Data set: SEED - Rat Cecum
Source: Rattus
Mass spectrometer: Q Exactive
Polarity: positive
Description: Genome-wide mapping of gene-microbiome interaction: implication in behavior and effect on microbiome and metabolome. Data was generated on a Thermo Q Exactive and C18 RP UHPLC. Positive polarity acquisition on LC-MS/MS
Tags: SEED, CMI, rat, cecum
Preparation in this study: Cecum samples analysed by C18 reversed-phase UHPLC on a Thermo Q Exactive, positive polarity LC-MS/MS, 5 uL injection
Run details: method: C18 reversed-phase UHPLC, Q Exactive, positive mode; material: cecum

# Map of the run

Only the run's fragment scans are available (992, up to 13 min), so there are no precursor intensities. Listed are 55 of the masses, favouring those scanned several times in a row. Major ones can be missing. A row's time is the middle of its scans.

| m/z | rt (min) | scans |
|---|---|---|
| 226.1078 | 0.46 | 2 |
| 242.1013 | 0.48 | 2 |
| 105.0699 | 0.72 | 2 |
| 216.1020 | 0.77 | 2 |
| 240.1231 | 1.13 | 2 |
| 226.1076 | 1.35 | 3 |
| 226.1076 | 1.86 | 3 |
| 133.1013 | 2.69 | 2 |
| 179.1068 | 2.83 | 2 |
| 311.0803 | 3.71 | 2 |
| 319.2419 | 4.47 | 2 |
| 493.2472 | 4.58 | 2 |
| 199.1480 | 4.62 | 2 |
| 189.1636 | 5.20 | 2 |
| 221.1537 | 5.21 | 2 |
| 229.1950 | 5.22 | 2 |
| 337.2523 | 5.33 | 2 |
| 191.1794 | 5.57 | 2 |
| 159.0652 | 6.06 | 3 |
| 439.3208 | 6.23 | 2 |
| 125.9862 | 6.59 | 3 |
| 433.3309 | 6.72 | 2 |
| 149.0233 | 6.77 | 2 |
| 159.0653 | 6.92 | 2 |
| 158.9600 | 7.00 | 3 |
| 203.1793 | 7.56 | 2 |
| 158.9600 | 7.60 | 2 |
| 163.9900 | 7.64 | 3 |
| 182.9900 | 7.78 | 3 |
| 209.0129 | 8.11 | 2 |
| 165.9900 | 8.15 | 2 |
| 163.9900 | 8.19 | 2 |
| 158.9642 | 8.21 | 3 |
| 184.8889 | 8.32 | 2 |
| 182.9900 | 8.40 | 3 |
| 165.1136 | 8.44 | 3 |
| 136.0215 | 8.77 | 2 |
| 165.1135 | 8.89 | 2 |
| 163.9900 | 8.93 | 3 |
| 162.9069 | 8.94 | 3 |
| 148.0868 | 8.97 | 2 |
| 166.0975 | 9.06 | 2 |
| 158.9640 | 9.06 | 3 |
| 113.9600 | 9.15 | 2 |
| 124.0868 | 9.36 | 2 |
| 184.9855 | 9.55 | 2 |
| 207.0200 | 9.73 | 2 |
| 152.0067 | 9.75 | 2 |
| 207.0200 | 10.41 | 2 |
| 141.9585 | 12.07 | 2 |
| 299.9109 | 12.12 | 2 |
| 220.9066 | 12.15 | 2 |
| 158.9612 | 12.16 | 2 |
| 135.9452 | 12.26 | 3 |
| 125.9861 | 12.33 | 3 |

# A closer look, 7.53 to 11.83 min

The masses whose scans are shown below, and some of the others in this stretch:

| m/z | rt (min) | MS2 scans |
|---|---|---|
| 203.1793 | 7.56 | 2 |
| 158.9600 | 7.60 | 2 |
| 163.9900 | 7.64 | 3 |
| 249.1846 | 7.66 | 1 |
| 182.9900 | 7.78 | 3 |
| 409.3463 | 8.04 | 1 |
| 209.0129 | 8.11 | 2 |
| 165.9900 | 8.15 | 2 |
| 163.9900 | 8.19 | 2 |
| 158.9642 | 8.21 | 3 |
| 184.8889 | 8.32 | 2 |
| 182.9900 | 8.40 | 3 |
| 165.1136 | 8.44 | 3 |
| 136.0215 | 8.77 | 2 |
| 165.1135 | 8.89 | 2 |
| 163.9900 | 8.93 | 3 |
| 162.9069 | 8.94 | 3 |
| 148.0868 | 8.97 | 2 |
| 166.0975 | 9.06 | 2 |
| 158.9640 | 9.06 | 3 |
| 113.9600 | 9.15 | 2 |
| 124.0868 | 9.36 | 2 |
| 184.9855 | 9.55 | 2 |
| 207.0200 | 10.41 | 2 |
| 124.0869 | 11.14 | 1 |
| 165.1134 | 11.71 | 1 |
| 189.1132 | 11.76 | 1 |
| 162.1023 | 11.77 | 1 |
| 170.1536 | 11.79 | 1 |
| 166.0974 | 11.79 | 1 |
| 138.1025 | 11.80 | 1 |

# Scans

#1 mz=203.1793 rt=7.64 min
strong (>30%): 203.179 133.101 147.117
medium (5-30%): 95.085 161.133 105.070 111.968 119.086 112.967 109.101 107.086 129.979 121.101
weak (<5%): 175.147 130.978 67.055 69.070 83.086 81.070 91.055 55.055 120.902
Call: The ion is C15H23+.
Peak formulas, by exact mass:
55.055 = C4H7+
67.055 = C5H7+
69.070 = C5H9+
81.070 = C6H9+
83.086 = C6H11+
91.055 = C7H7+
95.085 = C7H11+
105.070 = C8H9+ (loss of C7H14)
107.086 = C8H11+ (loss of C7H12)
109.101 = C8H13+ (loss of C7H10)
119.086 = C9H11+ (loss of C6H12)
121.101 = C9H13+ (loss of C6H10)
133.101 = C10H13+ (loss of C5H10)
147.117 = C11H15+ (loss of C4H8)
161.133 = C12H17+ (loss of C3H6)
203.179 = C15H23+ precursor

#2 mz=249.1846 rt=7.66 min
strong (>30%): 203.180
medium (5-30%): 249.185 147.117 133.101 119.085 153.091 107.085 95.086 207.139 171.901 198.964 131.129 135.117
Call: The ion is C16H25O2+.
Peak formulas, by exact mass:
95.086 = C7H11+
107.085 = C8H11+
119.085 = C9H11+
133.101 = C10H13+
135.117 = C10H15+
147.117 = C11H15+
153.091 = C9H13O2+ (loss of C7H12)
203.180 = C15H23+ (loss of CH2O2)
207.139 = C13H19O2+ (loss of C3H6)
249.185 = C16H25O2+ precursor

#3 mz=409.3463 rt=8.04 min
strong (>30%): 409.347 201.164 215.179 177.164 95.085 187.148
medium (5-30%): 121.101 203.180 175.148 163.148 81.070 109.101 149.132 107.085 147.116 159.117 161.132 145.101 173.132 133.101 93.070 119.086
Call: The ion is C29H45O+.
Peak formulas, by exact mass:
81.070 = C6H9+
93.070 = C7H9+
95.085 = C7H11+
107.085 = C8H11+
109.101 = C8H13+
119.086 = C9H11+
121.101 = C9H13+
133.101 = C10H13+
145.101 = C11H13+
147.116 = C11H15+
149.132 = C11H17+
159.117 = C12H15+
161.132 = C12H17+
163.148 = C12H19+
173.132 = C13H17+
175.148 = C13H19+
177.164 = C13H21+
187.148 = C14H19+
201.164 = C15H21+
203.180 = C15H23+
215.179 = C16H23+
409.347 = C29H45O+ precursor

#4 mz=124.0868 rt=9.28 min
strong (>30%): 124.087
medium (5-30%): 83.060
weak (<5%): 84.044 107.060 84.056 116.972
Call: The ion is C6H10N3+.
Peak formulas, by exact mass:
83.060 = C4H7N2+ (loss of C2H3N)
84.056 = C3H6N3+ (loss of C3H4)
107.060 = C6H7N2+ (loss of NH3)
124.087 = C6H10N3+ precursor

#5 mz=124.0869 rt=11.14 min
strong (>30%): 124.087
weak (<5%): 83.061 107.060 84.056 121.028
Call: The ion is C6H10N3+.
Peak formulas, by exact mass:
83.061 = C4H7N2+ (loss of C2H3N)
84.056 = C3H6N3+ (loss of C3H4)
107.060 = C6H7N2+ (loss of NH3)
124.087 = C6H10N3+ precursor

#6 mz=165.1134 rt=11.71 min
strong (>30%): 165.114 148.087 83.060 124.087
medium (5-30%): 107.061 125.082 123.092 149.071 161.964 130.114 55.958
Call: The ion is C8H13N4+.
Peak formulas, by exact mass:
83.060 = C4H7N2+ (loss of C4H6N2)
107.061 = C6H7N2+ (loss of C2H6N2)
123.092 = C7H11N2+ (loss of CH2N2)
124.087 = C6H10N3+ (loss of C2H3N)
125.082 = C5H9N4+ (loss of C3H4)
148.087 = C8H10N3+ (loss of NH3)
165.114 = C8H13N4+ precursor

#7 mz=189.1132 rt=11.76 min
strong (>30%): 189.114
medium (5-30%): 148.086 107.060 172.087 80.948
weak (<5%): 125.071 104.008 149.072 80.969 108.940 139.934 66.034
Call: The ion is C10H13N4+.
Peak formulas, by exact mass:
66.034 = C4H4N+
107.060 = C6H7N2+ (loss of C4H6N2)
148.086 = C8H10N3+ (loss of C2H3N)
172.087 = C10H10N3+ (loss of NH3)
189.114 = C10H13N4+ precursor

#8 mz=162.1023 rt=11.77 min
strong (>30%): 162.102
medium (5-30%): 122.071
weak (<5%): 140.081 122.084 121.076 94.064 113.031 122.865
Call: The ion is C9H12N3+.
Peak formulas, by exact mass:
94.064 = C6H8N+ (loss of C3H4N2)
121.076 = C7H9N2+ (loss of C2H3N)
122.071 = C6H8N3+ (loss of C3H4)
122.084 = C7H10N2+•
162.102 = C9H12N3+ precursor

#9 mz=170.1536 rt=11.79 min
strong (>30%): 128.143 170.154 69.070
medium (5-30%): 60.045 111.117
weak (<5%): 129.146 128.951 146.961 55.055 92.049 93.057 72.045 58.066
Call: The ion is C10H20NO+.
Peak formulas, by exact mass:
60.045 = C2H6NO+
69.070 = C5H9+
111.117 = C8H15+ (loss of C2H5NO)
128.143 = C8H18N+ (loss of C2H2O)
170.154 = C10H20NO+ precursor

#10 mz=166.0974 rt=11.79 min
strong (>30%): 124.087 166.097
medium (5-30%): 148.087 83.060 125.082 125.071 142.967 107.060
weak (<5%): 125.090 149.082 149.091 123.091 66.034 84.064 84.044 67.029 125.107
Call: Likely formula C8H11N3O ([M+H]+, ion C8H12N3O+).
Structure candidates for C8H11N3O [M+H]+, most likely first:
0.09 N-(2,5-dimethylpyrimidin-4-yl)acetamide, CC(=O)Nc1nc(C)ncc1C (in silico)
0.04 CC(=O)Nc1cnc(C)nc1C (in silico)
0.04 CC(=O)Nc1nc(C)cnc1C (in silico)
0.83 other
Peak formulas, by exact mass:
83.060 = C4H7N2+ (loss of C4H5NO)
107.060 = C6H7N2+ (loss of C2H5NO)
124.087 = C6H10N3+ (loss of C2H2O)
125.071 = C6H9N2O+ (loss of C2H3N)
148.087 = C8H10N3+ (loss of H2O)
166.097 = C8H12N3O+ precursor

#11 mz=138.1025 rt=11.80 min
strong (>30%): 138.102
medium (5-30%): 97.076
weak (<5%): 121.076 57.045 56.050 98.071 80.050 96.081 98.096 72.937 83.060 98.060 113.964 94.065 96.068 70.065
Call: The ion is C7H12N3+.
Peak formulas, by exact mass:
56.050 = C3H6N+ (loss of C4H6N2)
57.045 = C2H5N2+ (loss of C5H7N)
70.065 = C4H8N+ (loss of C3H4N2)
80.050 = C5H6N+ (loss of C2H6N2)
83.060 = C4H7N2+ (loss of C3H5N)
94.065 = C6H8N+ (loss of CH4N2)
96.081 = C6H10N+ (loss of CH2N2)
97.076 = C5H9N2+ (loss of C2H3N)
98.071 = C4H8N3+ (loss of C3H4)
98.096 = C6H12N+ (loss of CN2)
121.076 = C7H9N2+ (loss of NH3)
138.102 = C7H12N3+ precursor

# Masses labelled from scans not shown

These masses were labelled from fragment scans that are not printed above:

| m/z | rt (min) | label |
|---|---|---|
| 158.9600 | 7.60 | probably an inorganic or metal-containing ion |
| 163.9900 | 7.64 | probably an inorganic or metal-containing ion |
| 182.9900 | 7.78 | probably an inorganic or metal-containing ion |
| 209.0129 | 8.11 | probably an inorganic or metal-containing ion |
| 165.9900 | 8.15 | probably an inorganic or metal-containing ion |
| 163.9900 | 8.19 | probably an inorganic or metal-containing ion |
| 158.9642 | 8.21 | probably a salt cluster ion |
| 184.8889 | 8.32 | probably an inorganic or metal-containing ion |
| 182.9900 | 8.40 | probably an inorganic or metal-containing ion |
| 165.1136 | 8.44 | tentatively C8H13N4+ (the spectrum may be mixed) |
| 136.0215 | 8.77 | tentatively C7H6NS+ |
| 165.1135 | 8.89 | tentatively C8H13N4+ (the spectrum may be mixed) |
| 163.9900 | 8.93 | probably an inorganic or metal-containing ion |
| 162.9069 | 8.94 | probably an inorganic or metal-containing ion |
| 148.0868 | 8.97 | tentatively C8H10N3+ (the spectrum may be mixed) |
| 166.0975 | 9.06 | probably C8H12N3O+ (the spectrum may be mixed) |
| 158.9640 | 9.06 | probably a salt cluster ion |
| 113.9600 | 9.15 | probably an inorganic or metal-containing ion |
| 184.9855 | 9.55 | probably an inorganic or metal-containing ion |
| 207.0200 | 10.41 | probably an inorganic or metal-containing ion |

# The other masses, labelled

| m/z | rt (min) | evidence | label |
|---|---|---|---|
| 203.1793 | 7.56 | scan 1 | C15H23+ |
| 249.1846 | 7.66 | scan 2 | C16H25O2+ |
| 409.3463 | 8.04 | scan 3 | C29H45O+ |
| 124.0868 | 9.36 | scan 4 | C6H10N3+ |
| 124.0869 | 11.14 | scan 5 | C6H10N3+ |
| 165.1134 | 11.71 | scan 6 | C8H13N4+ |
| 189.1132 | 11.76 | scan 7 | C10H13N4+ |
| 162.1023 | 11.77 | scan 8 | C9H12N3+ |
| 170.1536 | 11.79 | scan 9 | C10H20NO+ |
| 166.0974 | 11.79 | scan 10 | probably C8H11N3O [M+H]+ |
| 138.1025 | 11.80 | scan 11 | C7H12N3+ |